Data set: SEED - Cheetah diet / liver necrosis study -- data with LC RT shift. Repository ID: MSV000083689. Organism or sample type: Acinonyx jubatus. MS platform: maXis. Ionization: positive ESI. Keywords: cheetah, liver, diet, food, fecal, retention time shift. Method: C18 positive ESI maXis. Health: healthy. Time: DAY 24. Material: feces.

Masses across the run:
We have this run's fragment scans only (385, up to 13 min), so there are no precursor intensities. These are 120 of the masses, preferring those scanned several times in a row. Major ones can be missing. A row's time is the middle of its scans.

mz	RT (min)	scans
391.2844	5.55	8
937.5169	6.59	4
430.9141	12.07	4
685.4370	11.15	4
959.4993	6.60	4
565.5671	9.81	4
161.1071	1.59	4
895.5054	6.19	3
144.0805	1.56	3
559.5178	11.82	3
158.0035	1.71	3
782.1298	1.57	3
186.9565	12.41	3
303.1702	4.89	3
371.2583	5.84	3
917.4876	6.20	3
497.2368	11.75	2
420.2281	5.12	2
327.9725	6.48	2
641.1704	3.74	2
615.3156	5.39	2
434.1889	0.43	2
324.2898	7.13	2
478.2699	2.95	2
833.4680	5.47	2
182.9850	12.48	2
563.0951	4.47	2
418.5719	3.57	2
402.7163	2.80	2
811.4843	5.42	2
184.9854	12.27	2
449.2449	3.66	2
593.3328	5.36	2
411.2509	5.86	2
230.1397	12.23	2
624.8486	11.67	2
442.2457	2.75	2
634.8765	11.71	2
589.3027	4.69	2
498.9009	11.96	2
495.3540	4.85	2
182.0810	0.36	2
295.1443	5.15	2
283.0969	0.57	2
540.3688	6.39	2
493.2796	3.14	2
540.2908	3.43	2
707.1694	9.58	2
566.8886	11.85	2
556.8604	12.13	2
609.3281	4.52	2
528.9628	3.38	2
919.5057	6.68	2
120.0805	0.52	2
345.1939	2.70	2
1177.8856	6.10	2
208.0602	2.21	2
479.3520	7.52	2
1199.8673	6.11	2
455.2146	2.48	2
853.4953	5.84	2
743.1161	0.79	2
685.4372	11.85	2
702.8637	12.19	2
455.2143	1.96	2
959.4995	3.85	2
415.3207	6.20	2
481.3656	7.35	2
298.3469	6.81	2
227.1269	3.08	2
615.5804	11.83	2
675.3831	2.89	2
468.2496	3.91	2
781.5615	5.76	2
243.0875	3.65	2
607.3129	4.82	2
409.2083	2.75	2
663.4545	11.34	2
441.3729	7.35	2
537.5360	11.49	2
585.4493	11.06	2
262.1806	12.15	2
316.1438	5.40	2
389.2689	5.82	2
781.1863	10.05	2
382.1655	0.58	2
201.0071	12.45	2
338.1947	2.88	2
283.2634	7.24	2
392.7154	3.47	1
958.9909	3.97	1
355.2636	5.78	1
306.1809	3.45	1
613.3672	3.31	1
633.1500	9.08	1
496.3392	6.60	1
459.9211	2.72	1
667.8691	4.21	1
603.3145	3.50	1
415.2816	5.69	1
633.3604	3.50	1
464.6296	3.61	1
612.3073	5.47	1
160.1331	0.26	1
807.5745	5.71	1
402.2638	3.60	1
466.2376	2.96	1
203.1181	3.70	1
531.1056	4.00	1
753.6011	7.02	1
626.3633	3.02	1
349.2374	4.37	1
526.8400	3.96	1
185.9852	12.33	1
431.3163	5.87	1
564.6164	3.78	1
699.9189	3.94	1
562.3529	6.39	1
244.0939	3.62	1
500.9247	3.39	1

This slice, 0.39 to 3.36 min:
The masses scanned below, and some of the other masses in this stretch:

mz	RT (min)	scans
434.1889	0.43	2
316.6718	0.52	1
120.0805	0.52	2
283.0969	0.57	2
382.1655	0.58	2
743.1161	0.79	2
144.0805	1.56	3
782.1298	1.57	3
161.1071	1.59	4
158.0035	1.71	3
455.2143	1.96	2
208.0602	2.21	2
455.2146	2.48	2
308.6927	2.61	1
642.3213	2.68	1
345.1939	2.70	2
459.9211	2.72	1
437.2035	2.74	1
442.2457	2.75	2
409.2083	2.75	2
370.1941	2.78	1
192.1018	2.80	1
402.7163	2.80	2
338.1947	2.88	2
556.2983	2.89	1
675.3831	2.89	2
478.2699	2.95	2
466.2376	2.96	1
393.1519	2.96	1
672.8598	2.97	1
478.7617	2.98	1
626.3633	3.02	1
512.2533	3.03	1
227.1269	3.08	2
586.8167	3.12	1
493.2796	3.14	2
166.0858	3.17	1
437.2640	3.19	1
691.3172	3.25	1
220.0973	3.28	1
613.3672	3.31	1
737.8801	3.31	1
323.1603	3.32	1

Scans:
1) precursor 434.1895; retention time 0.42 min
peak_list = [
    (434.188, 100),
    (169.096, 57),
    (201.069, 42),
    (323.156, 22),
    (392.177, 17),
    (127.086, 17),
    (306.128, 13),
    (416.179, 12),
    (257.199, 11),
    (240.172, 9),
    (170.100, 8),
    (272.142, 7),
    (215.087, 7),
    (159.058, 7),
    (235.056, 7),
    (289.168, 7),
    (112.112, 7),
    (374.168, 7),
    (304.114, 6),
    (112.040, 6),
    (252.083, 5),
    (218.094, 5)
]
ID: Likely formula C17H31N5O4S2 ([M+H]+, ion C17H32N5O4S2+). This scan alone may not settle the call. (p = 0.81).
Fragment ions: 434.188 C17H32N5O4S2+ (precursor) | 416.179 C17H30N5O3S2+ (loss of H2O) | 392.177 C15H30N5O3S2+ (loss of C2H2O) | 323.156 C12H27N4O2S2+ | 304.114 C12H22N3O2S2+ | 289.168 C12H25N4O2S+ | 272.142 C12H22N3O2S+ | 252.083 C8H18N3O2S2+ | 235.056 C8H15N2O2S2+ | 169.096 C8H13N2O2+ | 159.058 C6H11N2OS+ | 127.086 C6H11N2O+ | 112.112 C7H14N+ | 112.040 C5H6NO2+

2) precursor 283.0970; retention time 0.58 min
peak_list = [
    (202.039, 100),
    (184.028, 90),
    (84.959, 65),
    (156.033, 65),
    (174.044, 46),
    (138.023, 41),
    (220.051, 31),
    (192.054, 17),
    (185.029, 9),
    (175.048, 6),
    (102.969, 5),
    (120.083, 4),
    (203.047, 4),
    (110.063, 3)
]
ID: Reads as calcium adduct ion (CaC11H19N2O4+). (p = 0.78)

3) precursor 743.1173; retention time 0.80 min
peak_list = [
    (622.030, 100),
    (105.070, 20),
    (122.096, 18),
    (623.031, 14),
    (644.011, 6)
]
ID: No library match. No formula scored well. Low-mass fragments fit 122.096 C8H12N+, 105.070 C8H9+.

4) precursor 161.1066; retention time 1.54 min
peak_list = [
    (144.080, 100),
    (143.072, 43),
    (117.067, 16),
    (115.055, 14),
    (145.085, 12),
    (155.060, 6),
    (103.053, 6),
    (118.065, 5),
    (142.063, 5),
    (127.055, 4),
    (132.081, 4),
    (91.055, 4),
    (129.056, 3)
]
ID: Likely Tryptamine, NCCc1c[nH]c2ccccc12 (C10H12N2, [M+H]+). (p = 0.83). Class: Indoles and derivatives.
Chance of each structure for C10H12N2 [M+H]+: Tryptamine, NCCc1c[nH]c2ccccc12 (83%) | none of these (17%)
Fragment ions: 144.080 C10H10N+ (loss of NH3) | 143.072 C10H9N+• | 132.081 C9H10N+ (loss of CH3N) | 118.065 C8H8N+ (loss of C2H5N) | 115.055 C9H7+ (loss of CH6N2) | 103.053 C8H7+ (loss of C2H6N2)

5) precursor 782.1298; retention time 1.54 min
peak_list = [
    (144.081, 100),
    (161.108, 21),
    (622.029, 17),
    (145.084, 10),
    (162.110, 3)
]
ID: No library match. No formula scored well. Low-mass fragments fit 161.108 C10H13N2+, 144.081 C10H10N+.

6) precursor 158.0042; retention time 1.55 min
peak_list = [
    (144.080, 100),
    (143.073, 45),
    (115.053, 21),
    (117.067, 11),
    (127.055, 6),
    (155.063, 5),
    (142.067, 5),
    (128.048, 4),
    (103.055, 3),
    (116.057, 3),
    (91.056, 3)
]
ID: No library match. No formula scored well.

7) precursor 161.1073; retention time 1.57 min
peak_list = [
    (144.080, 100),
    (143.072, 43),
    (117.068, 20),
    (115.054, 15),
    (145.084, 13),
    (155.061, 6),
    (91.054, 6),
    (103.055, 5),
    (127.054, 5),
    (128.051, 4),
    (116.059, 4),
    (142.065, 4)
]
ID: Likely Tryptamine, NCCc1c[nH]c2ccccc12 (C10H12N2, [M+H]+). (p = 0.83). Class: Indoles and derivatives.
Chance of each structure for C10H12N2 [M+H]+: Tryptamine, NCCc1c[nH]c2ccccc12 (83%) | none of these (17%)
Fragment ions: 144.080 C10H10N+ (loss of NH3) | 143.072 C10H9N+• | 115.054 C9H7+ (loss of CH6N2) | 103.055 C8H7+ (loss of C2H6N2) | 91.054 C7H7+ (loss of C3H6N2)

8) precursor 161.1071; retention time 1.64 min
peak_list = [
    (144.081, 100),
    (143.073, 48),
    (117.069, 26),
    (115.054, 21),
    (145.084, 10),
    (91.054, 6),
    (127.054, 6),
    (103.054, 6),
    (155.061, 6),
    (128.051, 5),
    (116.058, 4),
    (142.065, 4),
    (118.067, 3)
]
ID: Likely Tryptamine, NCCc1c[nH]c2ccccc12 (C10H12N2, [M+H]+). (p = 0.83). Class: Indoles and derivatives.
Chance of each structure for C10H12N2 [M+H]+: Tryptamine, NCCc1c[nH]c2ccccc12 (83%) | none of these (17%)
Fragment ions: 144.081 C10H10N+ (loss of NH3) | 143.073 C10H9N+• | 115.054 C9H7+ (loss of CH6N2) | 103.054 C8H7+ (loss of C2H6N2) | 91.054 C7H7+ (loss of C3H6N2)

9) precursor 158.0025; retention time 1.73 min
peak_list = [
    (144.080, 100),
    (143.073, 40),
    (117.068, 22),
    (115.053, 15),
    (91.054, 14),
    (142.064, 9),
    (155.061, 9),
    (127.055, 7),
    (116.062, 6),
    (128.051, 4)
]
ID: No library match. No formula scored well.

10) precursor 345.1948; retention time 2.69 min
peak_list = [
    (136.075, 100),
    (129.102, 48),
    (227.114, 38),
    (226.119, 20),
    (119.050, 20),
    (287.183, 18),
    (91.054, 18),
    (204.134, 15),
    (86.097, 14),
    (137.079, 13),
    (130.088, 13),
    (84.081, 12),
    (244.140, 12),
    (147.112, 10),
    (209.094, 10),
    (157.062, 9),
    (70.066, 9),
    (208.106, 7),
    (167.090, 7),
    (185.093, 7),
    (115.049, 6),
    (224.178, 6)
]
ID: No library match. No formula scored well. Low-mass fragments fit 147.112 C6H15N2O2+, 136.075 C8H10NO+, 91.054 C7H7+, 86.097 C5H12N+, 84.081 C5H10N+. Often a marker: 136.075 (tyrosine immonium), 91.054 (benzyl or tropylium); isomers are possible.

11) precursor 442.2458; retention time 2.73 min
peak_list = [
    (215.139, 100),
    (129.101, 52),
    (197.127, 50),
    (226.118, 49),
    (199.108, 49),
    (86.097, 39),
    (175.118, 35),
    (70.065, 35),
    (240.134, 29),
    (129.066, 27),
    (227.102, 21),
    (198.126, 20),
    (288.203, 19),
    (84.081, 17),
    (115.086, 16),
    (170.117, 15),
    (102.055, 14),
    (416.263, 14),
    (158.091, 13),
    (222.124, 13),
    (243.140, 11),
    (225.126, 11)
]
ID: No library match. No formula scored well. Low-mass fragments fit 129.066 C5H9N2O2+, 102.055 C4H8NO2+, 84.081 C5H10N+, 70.065 C4H8N+. Often a marker: 84.081 (lysine or pipecolate immonium), 70.065 (proline immonium); isomers are possible.

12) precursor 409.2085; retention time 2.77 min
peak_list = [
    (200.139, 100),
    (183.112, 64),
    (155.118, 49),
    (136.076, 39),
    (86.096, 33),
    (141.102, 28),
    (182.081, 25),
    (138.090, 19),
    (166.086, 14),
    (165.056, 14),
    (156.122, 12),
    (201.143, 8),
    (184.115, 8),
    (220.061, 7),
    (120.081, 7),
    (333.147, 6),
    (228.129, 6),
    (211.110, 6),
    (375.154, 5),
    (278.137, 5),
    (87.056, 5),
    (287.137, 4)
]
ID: Tentatively Asn-Leu-Tyr, CC(C)CC(NC(=O)C(N)CC(N)=O)C(=O)NC(Cc1ccc(O)cc1)C(=O)O or a related isomer (C19H28N4O6, [M+H]+). (p = 0.52). Class: Polypeptides.
Chance of each structure for C19H28N4O6 [M+H]+: Asn-Leu-Tyr, CC(C)CC(NC(=O)C(N)CC(N)=O)C(=O)NC(Cc1ccc(O)cc1)C(=O)O (42%) | Asn-Ile-Tyr, CCC(C)C(NC(=O)C(N)CC(N)=O)C(=O)NC(Cc1ccc(O)cc1)C(=O)O (10%) | none of these (48%)
Fragment ions: 278.137 C15H20NO4+ | 220.061 C11H10NO4+ | 200.139 C9H18N3O2+ | 183.112 C9H15N2O2+ | 182.081 C9H12NO3+ | 166.086 C9H12NO2+ | 155.118 C8H15N2O+ | 141.102 C7H13N2O+ | 138.090 C6H10N4+• | 136.076 C8H10NO+ | 120.081 C8H10N+ | 87.056 C3H7N2O+ | 86.096 C5H12N+

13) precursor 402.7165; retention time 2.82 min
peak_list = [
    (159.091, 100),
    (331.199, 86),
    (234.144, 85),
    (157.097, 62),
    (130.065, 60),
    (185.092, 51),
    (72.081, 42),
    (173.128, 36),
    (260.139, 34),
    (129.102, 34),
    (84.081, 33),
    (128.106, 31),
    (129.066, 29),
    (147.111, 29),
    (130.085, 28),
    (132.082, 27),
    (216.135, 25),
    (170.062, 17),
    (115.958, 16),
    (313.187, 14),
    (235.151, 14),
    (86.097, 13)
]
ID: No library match. No formula scored well. Low-mass fragments fit 173.128 C8H17N2O2+, 159.091 C10H11N2+, 157.097 C7H13N2O2+, 130.065 C9H8N+, 129.102 C6H13N2O+, 84.081 C5H10N+. Often a marker: 159.091 (tryptophan immonium), 130.065 (indole methylene), 84.081 (lysine or pipecolate immonium); isomers are possible.

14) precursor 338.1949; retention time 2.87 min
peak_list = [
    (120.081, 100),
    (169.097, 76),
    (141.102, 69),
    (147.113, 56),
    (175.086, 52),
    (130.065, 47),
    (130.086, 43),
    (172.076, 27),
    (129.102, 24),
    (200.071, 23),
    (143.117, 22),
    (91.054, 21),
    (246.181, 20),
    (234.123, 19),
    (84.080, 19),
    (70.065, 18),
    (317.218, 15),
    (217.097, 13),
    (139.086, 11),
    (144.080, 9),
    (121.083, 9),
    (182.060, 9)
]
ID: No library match. No formula scored well. Low-mass fragments fit 147.113 C6H15N2O2+, 144.080 C10H10N+, 141.102 C7H13N2O+, 139.086 C7H11N2O+, 130.086 C6H12NO2+, 130.065 C9H8N+, 129.102 C6H13N2O+, 120.081 C8H10N+, 91.054 C7H7+, 84.080 C5H10N+, 70.065 C4H8N+. Often a marker: 130.065 (indole methylene), 120.081 (phenylalanine immonium), 91.054 (benzyl or tropylium); isomers are possible.

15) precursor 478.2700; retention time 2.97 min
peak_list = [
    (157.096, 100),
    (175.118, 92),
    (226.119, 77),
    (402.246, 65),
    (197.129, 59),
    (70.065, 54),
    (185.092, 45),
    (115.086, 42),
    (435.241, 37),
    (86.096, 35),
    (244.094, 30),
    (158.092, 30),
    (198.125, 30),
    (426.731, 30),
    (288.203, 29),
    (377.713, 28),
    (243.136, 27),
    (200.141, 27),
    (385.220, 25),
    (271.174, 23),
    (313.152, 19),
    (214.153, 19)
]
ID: Tentative composition C28H36N3O4+. This ion alone may not settle the call. (p = 0.70).
Fragment ions: 435.241 C27H33NO4+• | 243.136 C14H17N3O+• | 226.119 C12H18O4+• | 197.129 C10H17N2O2+ | 185.092 C8H13N2O3+ | 158.092 C6H12N3O2+ | 157.096 C7H13N2O2+ | 115.086 C5H11N2O+ | 86.096 C5H12N+ | 70.065 C4H8N+

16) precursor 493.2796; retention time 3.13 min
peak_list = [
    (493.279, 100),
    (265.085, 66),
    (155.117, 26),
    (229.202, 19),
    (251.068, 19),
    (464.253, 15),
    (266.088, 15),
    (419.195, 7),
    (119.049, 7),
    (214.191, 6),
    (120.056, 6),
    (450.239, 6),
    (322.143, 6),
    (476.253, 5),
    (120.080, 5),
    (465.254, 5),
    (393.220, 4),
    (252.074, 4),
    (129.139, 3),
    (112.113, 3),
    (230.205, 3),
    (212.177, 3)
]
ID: Tentatively O=C1C2c3cc(ccc3OC2c2ccc(O)cc2)C2CC(O)=NCCCN1CCCCNCCCN2 or a related isomer (C28H36N4O4, [M+H]+). (p = 0.51).
Chance of each structure for C28H36N4O4 [M+H]+: O=C1C2c3cc(ccc3OC2c2ccc(O)cc2)C2CC(O)=NCCCN1CCCCNCCCN2 (35%) | O=C1CC2NCCCNCCCCN(CCCN1)C(=O)C=Cc1ccc(O)c(c1)Oc1ccc2cc1 (12%) | O=C1CC2NCCCNCCCCN(CCCN1)C(=O)C1c3c(cccc32)OC1c1ccc(O)cc1 (11%) | O=C1CC2NCCCCNCCCN(CCCN1)C(=O)C1c3cc2ccc3OC1c1ccc(O)cc1 (6%) | none of these (36%)
Fragment ions: 493.279 C28H37N4O4+ (precursor) | 476.253 C28H34N3O4+ (loss of NH3) | 464.253 C27H34N3O4+ (loss of CH3N) | 450.239 C26H32N3O4+ (loss of C2H5N) | 419.195 C25H27N2O4+ (loss of C3H10N2) | 322.143 C20H20NO3+ | 265.085 C17H13O3+ | 251.068 C14H9N3O2+• | 229.202 C11H25N4O+ | 214.191 C11H24N3O+ | 155.117 C8H15N2O+ | 129.139 C7H17N2+ | 120.080 C8H10N+ | 120.056 C6H6N3+ | 119.049 C8H7O+

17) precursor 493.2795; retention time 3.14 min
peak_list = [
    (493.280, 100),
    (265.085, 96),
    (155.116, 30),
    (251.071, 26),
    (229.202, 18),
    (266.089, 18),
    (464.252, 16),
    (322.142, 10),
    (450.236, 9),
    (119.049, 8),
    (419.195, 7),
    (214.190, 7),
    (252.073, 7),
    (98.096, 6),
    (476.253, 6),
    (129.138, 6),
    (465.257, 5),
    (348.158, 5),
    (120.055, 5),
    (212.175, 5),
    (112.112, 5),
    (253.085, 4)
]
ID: Tentatively O=C1C2c3cc(ccc3OC2c2ccc(O)cc2)C2CC(O)=NCCCN1CCCCNCCCN2 or a related isomer (C28H36N4O4, [M+H]+). (p = 0.51).
Chance of each structure for C28H36N4O4 [M+H]+: O=C1C2c3cc(ccc3OC2c2ccc(O)cc2)C2CC(O)=NCCCN1CCCCNCCCN2 (35%) | O=C1CC2NCCCNCCCCN(CCCN1)C(=O)C=Cc1ccc(O)c(c1)Oc1ccc2cc1 (12%) | O=C1CC2NCCCNCCCCN(CCCN1)C(=O)C1c3c(cccc32)OC1c1ccc(O)cc1 (11%) | O=C1CC2NCCCCNCCCN(CCCN1)C(=O)C1c3cc2ccc3OC1c1ccc(O)cc1 (6%) | none of these (36%)
Fragment ions: 493.280 C28H37N4O4+ (precursor) | 476.253 C28H34N3O4+ (loss of NH3) | 464.252 C27H34N3O4+ (loss of CH3N) | 419.195 C25H27N2O4+ (loss of C3H10N2) | 322.142 C18H18N4O2+• | 265.085 C17H13O3+ | 251.071 C16H11O3+ | 229.202 C11H25N4O+ | 214.190 C11H24N3O+ | 212.175 C11H22N3O+ | 129.138 C7H17N2+ | 120.055 C6H6N3+ | 119.049 C8H7O+ | 112.112 C7H14N+ | 98.096 C6H12N+

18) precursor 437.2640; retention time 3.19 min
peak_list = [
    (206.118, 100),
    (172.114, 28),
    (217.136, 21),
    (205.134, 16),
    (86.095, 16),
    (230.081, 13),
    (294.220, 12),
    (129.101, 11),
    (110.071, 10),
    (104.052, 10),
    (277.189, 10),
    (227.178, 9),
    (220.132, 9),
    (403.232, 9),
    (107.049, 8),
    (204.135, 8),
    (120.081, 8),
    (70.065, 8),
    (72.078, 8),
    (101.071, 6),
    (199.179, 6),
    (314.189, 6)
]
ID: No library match. No formula scored well. Low-mass fragments fit 120.081 C8H10N+, 110.071 C5H8N3+, 107.049 C7H7O+, 101.071 C4H9N2O+, 70.065 C4H8N+.

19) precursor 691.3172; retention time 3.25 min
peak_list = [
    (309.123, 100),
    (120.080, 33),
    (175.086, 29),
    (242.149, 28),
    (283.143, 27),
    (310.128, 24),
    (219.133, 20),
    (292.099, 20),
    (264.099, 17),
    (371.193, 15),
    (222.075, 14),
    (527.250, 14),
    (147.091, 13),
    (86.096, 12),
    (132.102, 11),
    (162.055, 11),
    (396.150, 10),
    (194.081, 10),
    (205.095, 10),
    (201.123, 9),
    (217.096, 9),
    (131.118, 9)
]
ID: Tentative composition C33H47N4O12+. This scan alone may not settle the call. (p = 0.68).
Fragment ions: 396.150 C15H26NO11+ | 371.193 C16H27N4O6+ | 309.123 C18H17N2O3+ | 292.099 C6H18N3O10+ | 283.143 C17H19N2O2+ | 242.149 C11H20N3O3+ | 222.075 C11H12NO4+ | 219.133 C9H19N2O4+ | 217.096 C12H13N2O2+ | 201.123 C9H17N2O3+ | 194.081 C10H12NO3+ | 175.086 C10H11N2O+ | 162.055 C9H8NO2+ | 147.091 C9H11N2+ | 132.102 C6H14NO2+ | 131.118 C6H15N2O+ | 120.080 C8H10N+ | 86.096 C5H12N+

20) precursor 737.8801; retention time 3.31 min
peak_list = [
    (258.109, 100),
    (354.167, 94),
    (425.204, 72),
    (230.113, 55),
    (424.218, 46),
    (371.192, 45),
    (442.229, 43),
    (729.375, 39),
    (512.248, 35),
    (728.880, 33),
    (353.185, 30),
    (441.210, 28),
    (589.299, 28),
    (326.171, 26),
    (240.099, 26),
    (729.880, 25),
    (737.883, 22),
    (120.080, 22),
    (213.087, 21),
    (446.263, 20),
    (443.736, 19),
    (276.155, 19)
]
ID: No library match. No formula scored well. Low-mass fragments fit 120.080 C8H10N+. Often a marker: 120.080 (phenylalanine immonium); isomers are possible.

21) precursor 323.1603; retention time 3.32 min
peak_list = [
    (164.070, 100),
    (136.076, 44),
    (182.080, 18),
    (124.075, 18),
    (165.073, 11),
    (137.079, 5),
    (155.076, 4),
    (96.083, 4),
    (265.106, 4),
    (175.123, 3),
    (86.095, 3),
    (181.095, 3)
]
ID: Tentative composition C16H23N2O5+. (p = 0.51).
Fragment ions: 182.080 C9H12NO3+ | 164.070 C9H10NO2+ | 136.076 C8H10NO+ | 124.075 C7H10NO+

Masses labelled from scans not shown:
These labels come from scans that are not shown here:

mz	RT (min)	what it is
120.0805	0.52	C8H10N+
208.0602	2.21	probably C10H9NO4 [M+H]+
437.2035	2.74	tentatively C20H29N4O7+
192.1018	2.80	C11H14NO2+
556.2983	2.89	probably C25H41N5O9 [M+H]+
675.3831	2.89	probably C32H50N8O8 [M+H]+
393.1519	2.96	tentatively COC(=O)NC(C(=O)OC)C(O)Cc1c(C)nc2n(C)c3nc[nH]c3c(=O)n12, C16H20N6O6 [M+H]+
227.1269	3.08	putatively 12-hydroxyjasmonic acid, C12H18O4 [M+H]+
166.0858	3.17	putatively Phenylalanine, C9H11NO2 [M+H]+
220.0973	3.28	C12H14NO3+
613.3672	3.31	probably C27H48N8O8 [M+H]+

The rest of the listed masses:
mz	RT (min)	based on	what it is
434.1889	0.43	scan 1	probably C17H31N5O4S2 [M+H]+
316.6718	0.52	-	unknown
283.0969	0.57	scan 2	probably a calcium adduct ion
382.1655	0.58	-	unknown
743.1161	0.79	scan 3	unknown
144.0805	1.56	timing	probably [M+H-NH3]+ of the molecule that gives 161.1071 (likely Tryptamine)
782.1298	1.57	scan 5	unknown
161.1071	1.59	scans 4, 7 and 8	likely Tryptamine, C10H12N2 [M+H]+
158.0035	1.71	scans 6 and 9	unknown
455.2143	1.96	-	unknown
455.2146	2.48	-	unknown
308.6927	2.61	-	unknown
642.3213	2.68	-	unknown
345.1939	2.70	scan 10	unknown
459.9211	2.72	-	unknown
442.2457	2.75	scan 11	unknown
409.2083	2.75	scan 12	tentatively Asn-Leu-Tyr or an isomer, C19H28N4O6 [M+H]+
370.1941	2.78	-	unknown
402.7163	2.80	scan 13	unknown
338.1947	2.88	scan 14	unknown
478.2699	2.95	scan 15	tentatively C28H36N3O4+
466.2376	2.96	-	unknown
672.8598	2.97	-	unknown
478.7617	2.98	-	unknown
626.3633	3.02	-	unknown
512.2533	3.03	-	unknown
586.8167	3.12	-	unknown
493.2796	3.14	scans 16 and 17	tentatively O=C1C2c3cc(ccc3OC2c2ccc(O)cc2)C2CC(O)=NCCCN1CCCCNCCCN2 or an isomer, C28H36N4O4 [M+H]+
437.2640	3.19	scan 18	unknown
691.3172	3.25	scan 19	tentatively C33H47N4O12+
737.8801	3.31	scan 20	unknown
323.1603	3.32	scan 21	tentatively C16H23N2O5+

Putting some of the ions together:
- At 1.59 min, 2 masses probably come from one molecule, likely Tryptamine (C10H12N2): 161.1071 [M+H]+ and 144.0805 [M+H-NH3]+.